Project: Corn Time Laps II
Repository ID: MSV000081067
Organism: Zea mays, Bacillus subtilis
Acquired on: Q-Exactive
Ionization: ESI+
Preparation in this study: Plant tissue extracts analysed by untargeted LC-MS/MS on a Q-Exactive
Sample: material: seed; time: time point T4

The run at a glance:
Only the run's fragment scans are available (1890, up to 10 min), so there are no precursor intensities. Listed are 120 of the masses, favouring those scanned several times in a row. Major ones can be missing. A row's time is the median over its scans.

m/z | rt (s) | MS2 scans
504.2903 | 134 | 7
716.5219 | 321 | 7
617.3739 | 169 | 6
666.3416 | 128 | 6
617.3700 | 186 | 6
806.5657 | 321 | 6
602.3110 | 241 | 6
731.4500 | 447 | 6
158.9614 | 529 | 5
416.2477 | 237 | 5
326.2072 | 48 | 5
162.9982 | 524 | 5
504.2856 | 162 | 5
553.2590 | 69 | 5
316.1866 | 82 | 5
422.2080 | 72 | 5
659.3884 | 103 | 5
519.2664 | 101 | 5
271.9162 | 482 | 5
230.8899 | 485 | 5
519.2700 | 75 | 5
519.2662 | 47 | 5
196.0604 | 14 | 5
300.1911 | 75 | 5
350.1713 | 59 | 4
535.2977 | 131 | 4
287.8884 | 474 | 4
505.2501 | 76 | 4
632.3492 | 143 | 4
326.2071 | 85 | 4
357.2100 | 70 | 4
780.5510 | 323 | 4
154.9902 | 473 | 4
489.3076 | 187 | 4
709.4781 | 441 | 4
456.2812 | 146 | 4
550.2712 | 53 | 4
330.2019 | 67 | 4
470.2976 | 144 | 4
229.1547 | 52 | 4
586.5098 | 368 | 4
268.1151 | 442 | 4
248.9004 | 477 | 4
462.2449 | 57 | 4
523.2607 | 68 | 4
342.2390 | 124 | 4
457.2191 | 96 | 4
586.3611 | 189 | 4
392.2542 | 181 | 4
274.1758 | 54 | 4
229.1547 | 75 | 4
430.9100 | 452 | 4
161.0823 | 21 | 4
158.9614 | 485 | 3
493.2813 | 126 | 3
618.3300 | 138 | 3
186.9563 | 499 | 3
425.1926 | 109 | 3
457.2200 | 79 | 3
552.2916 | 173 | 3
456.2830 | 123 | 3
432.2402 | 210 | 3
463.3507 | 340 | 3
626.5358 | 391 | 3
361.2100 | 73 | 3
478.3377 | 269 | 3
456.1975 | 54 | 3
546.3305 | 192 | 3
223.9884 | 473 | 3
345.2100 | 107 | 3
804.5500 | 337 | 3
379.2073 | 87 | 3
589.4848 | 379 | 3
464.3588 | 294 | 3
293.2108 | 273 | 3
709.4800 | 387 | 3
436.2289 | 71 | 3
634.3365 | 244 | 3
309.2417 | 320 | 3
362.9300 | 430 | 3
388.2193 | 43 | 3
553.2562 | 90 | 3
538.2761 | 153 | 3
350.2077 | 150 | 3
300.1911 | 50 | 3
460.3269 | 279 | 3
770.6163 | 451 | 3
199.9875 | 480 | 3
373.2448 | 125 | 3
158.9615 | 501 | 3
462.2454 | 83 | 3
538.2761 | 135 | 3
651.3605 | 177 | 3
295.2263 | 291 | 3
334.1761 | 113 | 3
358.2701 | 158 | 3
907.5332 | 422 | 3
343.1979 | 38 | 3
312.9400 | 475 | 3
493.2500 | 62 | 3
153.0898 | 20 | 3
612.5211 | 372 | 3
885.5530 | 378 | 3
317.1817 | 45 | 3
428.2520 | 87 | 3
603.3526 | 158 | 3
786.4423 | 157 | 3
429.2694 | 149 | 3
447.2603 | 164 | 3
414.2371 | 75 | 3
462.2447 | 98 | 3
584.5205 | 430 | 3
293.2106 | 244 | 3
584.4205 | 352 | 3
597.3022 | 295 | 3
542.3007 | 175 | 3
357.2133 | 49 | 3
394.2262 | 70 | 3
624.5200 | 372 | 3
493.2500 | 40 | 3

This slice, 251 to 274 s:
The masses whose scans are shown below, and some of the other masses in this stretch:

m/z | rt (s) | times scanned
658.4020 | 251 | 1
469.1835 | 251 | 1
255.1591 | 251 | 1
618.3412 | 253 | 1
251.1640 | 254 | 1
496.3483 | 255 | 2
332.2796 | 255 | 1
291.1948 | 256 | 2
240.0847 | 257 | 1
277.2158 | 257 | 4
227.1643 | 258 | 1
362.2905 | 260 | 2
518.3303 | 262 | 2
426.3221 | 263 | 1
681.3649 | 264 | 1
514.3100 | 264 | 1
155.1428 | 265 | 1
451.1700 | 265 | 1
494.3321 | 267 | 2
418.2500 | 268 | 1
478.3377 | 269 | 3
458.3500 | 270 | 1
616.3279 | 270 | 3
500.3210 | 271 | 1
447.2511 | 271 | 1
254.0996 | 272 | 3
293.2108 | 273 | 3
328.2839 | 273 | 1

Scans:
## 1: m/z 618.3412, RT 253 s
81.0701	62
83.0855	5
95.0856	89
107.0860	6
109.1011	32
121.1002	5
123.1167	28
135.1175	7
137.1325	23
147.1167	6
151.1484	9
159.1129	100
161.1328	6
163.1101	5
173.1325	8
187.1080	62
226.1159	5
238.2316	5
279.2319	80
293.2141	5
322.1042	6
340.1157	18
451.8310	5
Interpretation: By mass alone: 173.1325 C13H17+, 161.1328 C12H17+, 151.1484 C11H19+, 147.1167 C11H15+, 137.1325 C10H17+, 135.1175 C10H15+, 123.1167 C9H15+, 109.1011 C8H13+, 107.0860 C8H11+, 95.0856 C7H11+, 81.0701 C6H9+. No confident formula. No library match.

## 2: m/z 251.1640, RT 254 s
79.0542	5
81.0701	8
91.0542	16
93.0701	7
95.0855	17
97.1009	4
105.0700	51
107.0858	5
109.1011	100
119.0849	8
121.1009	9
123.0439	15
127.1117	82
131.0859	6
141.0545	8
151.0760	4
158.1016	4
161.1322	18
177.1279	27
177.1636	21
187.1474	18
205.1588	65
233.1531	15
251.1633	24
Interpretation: The ion is C15H23O3+.
Peaks:
  79.0542 = C6H7+ loss of C9H16O3
  81.0701 = C6H9+ loss of C9H14O3
  91.0542 = C7H7+ loss of C8H16O3
  93.0701 = C7H9+ loss of C8H14O3
  95.0855 = C7H11+ loss of C8H12O3
  105.0700 = C8H9+ loss of C7H14O3
  107.0858 = C8H11+ loss of C7H12O3
  109.1011 = C8H13+ loss of C7H10O3
  119.0849 = C9H11+ loss of C6H12O3
  121.1009 = C9H13+ loss of C6H10O3
  123.0439 = C7H7O2+ loss of C8H16O
  127.1117 = C8H15O+ loss of C7H8O2
  131.0859 = C10H11+ loss of C5H12O3
  141.0545 = C7H9O3+ loss of C8H14
  151.0760 = C9H11O2+ loss of C6H12O
  161.1322 = C12H17+ loss of C3H6O3
  177.1279 = C12H17O+ loss of C3H6O2
  177.1636 = C13H21+ loss of C2H2O3
  187.1474 = C14H19+ loss of CH2O2 + H2O
  205.1588 = C14H21O+ loss of CH2O2
  233.1531 = C15H21O2+ loss of H2O
  251.1633 = precursor

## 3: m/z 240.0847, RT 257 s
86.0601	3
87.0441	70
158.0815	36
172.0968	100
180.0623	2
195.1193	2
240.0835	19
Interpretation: Ion C9H15NNaO5+, likely [M+Na]+ of C9H15NO5; structure open. Class: Carboxylic acids and derivatives. This ion alone may not settle the call.
Peaks:
  87.0441 = C4H7O2+ loss of C5H8NNaO3
  158.0815 = C7H12NO3+ loss of C2H3NaO2
  172.0968 = C8H14NO3+ loss of CHNaO2
  240.0835 = precursor

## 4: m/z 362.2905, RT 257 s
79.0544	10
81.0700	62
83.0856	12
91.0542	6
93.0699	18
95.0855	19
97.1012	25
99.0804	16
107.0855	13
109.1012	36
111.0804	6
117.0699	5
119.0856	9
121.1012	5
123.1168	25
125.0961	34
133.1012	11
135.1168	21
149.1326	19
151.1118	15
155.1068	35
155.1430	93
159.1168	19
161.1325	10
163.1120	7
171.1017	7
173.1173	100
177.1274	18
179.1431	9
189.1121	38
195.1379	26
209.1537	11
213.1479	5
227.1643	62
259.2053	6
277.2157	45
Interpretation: A weak lead: FA 19:1;O3, C19H36O5, [M+NH4]+.
Peaks:
  79.0544 = C6H7+
  81.0700 = C6H9+
  83.0856 = C6H11+
  91.0542 = C7H7+
  93.0699 = C7H9+
  95.0855 = C7H11+
  97.1012 = C7H13+
  99.0804 = C6H11O+
  107.0855 = C8H11+
  109.1012 = C8H13+
  111.0804 = C7H11O+
  117.0699 = C9H9+
  119.0856 = C9H11+
  121.1012 = C9H13+
  123.1168 = C9H15+
  125.0961 = C8H13O+
  133.1012 = C10H13+
  135.1168 = C10H15+
  149.1326 = C11H17+
  151.1118 = C10H15O+
  155.1068 = C9H15O2+
  155.1430 = C10H19O+
  159.1168 = C12H15+
  161.1325 = C12H17+
  163.1120 = C11H15O+
  171.1017 = C9H15O3+
  173.1173 = C9H17O3+ loss of C10H23NO2
  177.1274 = C12H17O+
  179.1431 = C12H19O+
  189.1121 = C9H17O4+ loss of C10H23NO
  195.1379 = C12H19O2+
  259.2053 = C18H27O+
  277.2157 = C18H29O2+

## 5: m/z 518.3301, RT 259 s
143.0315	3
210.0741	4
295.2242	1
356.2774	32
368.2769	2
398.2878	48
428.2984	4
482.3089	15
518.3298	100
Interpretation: Ion C24H49NNaO9+, likely [M+Na]+ of C24H49NO9; structure open. This ion alone may not settle the call.
Peaks:
  143.0315 = C4H8NaO4+
  356.2774 = C18H39NNaO4+ loss of C6H10O5
  368.2769 = C19H39NNaO4+ loss of C5H10O5
  518.3298 = precursor

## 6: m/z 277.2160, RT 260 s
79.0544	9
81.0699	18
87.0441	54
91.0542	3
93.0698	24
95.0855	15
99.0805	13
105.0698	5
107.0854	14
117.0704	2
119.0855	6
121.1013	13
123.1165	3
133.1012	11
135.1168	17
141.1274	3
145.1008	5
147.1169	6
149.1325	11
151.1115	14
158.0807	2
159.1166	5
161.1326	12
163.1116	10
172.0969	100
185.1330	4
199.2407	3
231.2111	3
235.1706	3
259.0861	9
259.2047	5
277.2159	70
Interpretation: The ion is C18H29O2+.
Peaks:
  79.0544 = C6H7+ loss of C12H22O2
  81.0699 = C6H9+ loss of C12H20O2
  87.0441 = C4H7O2+ loss of C14H22
  93.0698 = C7H9+ loss of C11H20O2
  95.0855 = C7H11+ loss of C11H18O2
  99.0805 = C6H11O+ loss of C12H18O
  105.0698 = C8H9+ loss of C10H20O2
  107.0854 = C8H11+ loss of C10H18O2
  119.0855 = C9H11+ loss of C9H18O2
  121.1013 = C9H13+ loss of C9H16O2
  133.1012 = C10H13+ loss of C8H16O2
  135.1168 = C10H15+ loss of C8H14O2
  145.1008 = C11H13+ loss of C7H16O2
  147.1169 = C11H15+ loss of C7H14O2
  149.1325 = C11H17+ loss of C7H12O2
  151.1115 = C10H15O+ loss of C8H14O
  159.1166 = C12H15+ loss of C6H14O2
  161.1326 = C12H17+ loss of C6H12O2
  163.1116 = C11H15O+ loss of C7H14O
  259.2047 = C18H27O+ loss of H2O
  277.2159 = precursor

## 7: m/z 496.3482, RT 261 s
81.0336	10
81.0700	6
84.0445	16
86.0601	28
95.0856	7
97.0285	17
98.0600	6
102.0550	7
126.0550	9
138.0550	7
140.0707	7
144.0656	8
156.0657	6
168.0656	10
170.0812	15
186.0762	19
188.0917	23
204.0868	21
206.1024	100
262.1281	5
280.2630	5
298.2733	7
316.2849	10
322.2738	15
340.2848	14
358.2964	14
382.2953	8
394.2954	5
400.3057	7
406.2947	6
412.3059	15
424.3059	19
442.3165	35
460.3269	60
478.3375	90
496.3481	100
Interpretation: Ion C24H50NO9+, likely [M+H]+ of C24H49NO9; structure open.
Peaks:
  81.0336 = C5H5O+
  81.0700 = C6H9+
  84.0445 = C4H6NO+
  86.0601 = C4H8NO+
  95.0856 = C7H11+
  97.0285 = C5H5O2+
  98.0600 = C5H8NO+
  102.0550 = C4H8NO2+
  126.0550 = C6H8NO2+
  138.0550 = C7H8NO2+
  140.0707 = C7H10NO2+
  144.0656 = C6H10NO3+
  156.0657 = C7H10NO3+
  168.0656 = C8H10NO3+
  170.0812 = C8H12NO3+
  186.0762 = C8H12NO4+
  188.0917 = C8H14NO4+
  204.0868 = C8H14NO5+
  206.1024 = C8H16NO5+
  262.1281 = C11H20NO6+
  298.2733 = C18H36NO2+ loss of C6H14O7
  316.2849 = C18H38NO3+ loss of C6H12O6
  358.2964 = C20H40NO4+ loss of C4H10O5
  382.2953 = C22H40NO4+
  394.2954 = C23H40NO4+
  400.3057 = C22H42NO5+
  406.2947 = C24H40NO4+
  412.3059 = C23H42NO5+
  424.3059 = C24H42NO5+
  442.3165 = C24H44NO6+ loss of 3 H2O
  460.3269 = C24H46NO7+ loss of 2 H2O
  478.3375 = C24H48NO8+ loss of H2O
  496.3481 = precursor

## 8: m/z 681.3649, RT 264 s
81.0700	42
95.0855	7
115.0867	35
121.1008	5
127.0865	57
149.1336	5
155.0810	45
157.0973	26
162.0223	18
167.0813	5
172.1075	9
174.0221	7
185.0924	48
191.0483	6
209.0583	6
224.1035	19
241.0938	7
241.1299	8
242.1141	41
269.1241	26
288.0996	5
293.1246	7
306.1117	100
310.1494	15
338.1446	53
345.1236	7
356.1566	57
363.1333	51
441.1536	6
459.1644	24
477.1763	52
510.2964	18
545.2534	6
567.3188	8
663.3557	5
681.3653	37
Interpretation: By mass alone: 172.1075 C7H14N3O2+, 115.0867 C5H11N2O+, 95.0855 C7H11+, 81.0700 C6H9+. No confident formula. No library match.

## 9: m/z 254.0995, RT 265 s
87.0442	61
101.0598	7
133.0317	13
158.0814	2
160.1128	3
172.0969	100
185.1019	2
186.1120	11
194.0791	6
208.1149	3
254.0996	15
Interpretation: Tentatively 2-[acetyl(2-acetyloxyethyl)amino]ethyl acetate, CC(=O)OCCN(CCOC(C)=O)C(C)=O (C10H17NO5, [M+Na]+). Class: Carboxylic acids and derivatives.
Ranked candidates for C10H17NO5 [M+Na]+:
  2-[acetyl(2-acetyloxyethyl)amino]ethyl acetate, CC(=O)OCCN(CCOC(C)=O)C(C)=O, p=0.64
  something else, p=0.36
Peaks:
  87.0442 = C4H7O2+ loss of C6H10NNaO3
  101.0598 = C5H9O2+ loss of C5H8NNaO3
  172.0969 = C8H14NO3+ loss of C2H3NaO2
  186.1120 = C9H16NO3+ loss of CHNaO2
  194.0791 = C8H13NNaO3+ loss of C2H4O2
  254.0996 = precursor

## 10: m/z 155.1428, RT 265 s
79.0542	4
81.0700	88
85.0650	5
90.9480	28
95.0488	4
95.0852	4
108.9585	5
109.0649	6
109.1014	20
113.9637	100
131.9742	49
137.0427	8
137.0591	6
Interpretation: Ion C10H19O+, likely [M+H]+ of C10H18O; structure open. Some main peaks are unassigned, so the spectrum may be mixed.

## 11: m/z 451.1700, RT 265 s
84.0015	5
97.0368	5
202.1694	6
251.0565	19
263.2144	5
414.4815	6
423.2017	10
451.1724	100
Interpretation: Tentative composition C24H28NaO7+. This ion alone may not settle the call.

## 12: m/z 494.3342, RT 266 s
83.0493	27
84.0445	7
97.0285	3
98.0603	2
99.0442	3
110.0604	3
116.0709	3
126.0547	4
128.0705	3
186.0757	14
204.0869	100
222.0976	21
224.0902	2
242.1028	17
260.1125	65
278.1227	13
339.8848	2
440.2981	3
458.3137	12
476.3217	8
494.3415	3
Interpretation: Ion C24H48NO9+, likely [M+H]+ of C24H47NO9; structure open.
Peaks:
  83.0493 = C5H7O+
  84.0445 = C4H6NO+
  126.0547 = C6H8NO2+
  186.0757 = C8H12NO4+
  204.0869 = C8H14NO5+
  222.0976 = C8H16NO6+
  242.1028 = C11H16NO5+
  260.1125 = C11H18NO6+
  278.1227 = C11H20NO7+
  458.3137 = C24H44NO7+ loss of 2 H2O
  476.3217 = C24H46NO8+ loss of H2O

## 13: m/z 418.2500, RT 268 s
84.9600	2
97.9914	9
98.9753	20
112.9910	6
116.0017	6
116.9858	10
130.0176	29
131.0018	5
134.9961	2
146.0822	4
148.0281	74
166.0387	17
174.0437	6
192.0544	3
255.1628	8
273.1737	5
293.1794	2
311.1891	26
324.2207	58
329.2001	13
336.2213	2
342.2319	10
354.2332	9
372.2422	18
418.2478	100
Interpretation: Losses from the precursor: CH2O2 + H2O to 354.2332. By mass alone: 146.0822 C6H12NO3+. No confident formula. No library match.

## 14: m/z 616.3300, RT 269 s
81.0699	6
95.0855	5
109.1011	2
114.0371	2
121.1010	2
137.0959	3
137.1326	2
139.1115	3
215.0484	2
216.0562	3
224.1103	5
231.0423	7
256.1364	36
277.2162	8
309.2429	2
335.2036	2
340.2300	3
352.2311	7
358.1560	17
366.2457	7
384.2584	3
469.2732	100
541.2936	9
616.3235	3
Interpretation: By mass alone: 95.0855 C7H11+, 81.0699 C6H9+. No confident formula. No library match.

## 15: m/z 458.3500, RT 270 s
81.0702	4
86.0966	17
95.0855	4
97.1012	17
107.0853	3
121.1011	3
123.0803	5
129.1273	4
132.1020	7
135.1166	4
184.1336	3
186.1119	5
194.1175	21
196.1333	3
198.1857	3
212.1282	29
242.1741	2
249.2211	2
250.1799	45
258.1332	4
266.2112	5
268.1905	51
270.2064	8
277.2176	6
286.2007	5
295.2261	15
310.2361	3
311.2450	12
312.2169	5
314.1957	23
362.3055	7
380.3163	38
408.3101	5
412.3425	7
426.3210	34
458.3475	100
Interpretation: Formula candidates: C25H48NO6+ 0.52. If right, neutral C25H47NO6, [M+H]+. If C25H48NO6+: peaks explained: 426.3210 C24H44NO5+, 412.3425 C24H46NO4+, 408.3101 C24H42NO4+, 380.3163 C23H42NO3+, 362.3055 C23H40NO2+, 314.1957 C16H28NO5+, 312.2169 C17H30NO4+, 310.2361 C18H32NO3+, 295.2261 C18H31O3+, 286.2007 C15H28NO4+, 270.2064 C15H28NO3+, 268.1905 C15H26NO3+, 266.2112 C16H28NO2+, 258.1332 C12H20NO5+, 250.1799 C15H24NO2+, 212.1282 C11H18NO3+, 198.1857 C12H24NO+, 196.1333 C11H18NO2+, 194.1175 C11H16NO2+, 186.1119 C9H16NO3+, 184.1336 C10H18NO2+, 135.1166 C10H15+, 132.1020 C6H14NO2+, 129.1273 C8H17O+, 123.0803 C8H11O+, 121.1011 C9H13+, 107.0853 C8H11+, 97.1012 C7H13+, 95.0855 C7H11+, 86.0966 C5H12N+, 81.0702 C6H9+. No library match.

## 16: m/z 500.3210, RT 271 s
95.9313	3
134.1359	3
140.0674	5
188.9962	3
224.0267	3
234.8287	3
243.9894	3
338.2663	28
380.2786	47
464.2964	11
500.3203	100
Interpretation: Ion C24H47NNaO8+, likely [M+Na]+ of C24H47NO8; structure open. This ion alone may not settle the call.
Peaks:
  140.0674 = C5H11NNaO2+
  338.2663 = C18H37NNaO3+ loss of C6H10O5
  500.3203 = precursor

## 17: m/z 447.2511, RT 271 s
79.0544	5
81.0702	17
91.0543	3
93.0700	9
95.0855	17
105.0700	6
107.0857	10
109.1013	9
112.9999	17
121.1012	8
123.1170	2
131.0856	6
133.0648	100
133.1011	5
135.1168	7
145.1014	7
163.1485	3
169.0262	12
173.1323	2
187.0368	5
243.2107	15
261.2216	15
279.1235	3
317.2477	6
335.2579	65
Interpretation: Tentative composition C22H40O7P+.
Ranked candidates for C22H39O7P [M+H]+:
  CCC=CCC=CCC=CCCCCCCCC(=O)OCC(O)COP(=O)(O)OC (in silico), p=0.17
  something else, p=0.83
Peaks:
  79.0544 = C6H7+
  81.0702 = C6H9+
  93.0700 = C7H9+
  95.0855 = C7H11+
  105.0700 = C8H9+
  107.0857 = C8H11+
  109.1013 = C8H13+
  112.9999 = CH6O4P+
  121.1012 = C9H13+
  131.0856 = C10H11+
  133.0648 = C9H9O+
  133.1011 = C10H13+
  135.1168 = C10H15+
  145.1014 = C11H13+
  169.0262 = C4H10O5P+
  187.0368 = C4H12O6P+
  243.2107 = C18H27+
  261.2216 = C18H29O+ loss of C4H11O6P
  317.2477 = C21H33O2+
  335.2579 = C21H35O3+ loss of CH5O4P

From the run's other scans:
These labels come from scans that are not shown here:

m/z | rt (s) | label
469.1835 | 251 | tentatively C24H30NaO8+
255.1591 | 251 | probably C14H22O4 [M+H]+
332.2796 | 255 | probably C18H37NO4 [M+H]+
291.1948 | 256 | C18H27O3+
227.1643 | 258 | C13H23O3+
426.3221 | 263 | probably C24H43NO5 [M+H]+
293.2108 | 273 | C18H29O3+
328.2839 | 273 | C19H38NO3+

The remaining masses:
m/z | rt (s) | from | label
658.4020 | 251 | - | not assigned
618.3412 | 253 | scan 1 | not assigned
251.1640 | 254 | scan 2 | C15H23O3+
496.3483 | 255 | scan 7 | probably C24H49NO9 [M+H]+
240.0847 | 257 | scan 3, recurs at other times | probably C9H15NO5 [M+Na]+ (perhaps background, or a peak's tail)
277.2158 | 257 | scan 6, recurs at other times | C18H29O2+ (perhaps background, or a peak's tail)
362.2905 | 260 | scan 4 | tentatively FA 19:1;O3, C19H36O5 [M+NH4]+
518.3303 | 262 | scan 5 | probably C24H49NO9 [M+Na]+
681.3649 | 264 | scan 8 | not assigned
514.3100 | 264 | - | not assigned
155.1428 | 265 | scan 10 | probably C10H18O [M+H]+ (the spectrum may be mixed)
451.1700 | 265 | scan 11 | tentatively C24H28NaO7+
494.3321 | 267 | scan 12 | probably C24H47NO9 [M+H]+
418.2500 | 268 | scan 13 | not assigned
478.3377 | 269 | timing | probably [M+H]+ of the molecule that gives 500.3210 (C24H47NO8)
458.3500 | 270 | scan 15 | not assigned
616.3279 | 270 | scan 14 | not assigned
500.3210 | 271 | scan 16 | probably C24H47NO8 [M+Na]+
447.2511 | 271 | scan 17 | tentatively C22H40O7P+
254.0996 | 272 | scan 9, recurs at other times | tentatively 2-[acetyl(2-acetyloxyethyl)amino]ethyl acetate, C10H17NO5 [M+Na]+, usually a lab contaminant (perhaps background, or a peak's tail)

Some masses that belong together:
- At 271 s, 2 masses probably come from one molecule, C24H47NO8: 500.3210 [M+Na]+ and 478.3377 [M+H]+.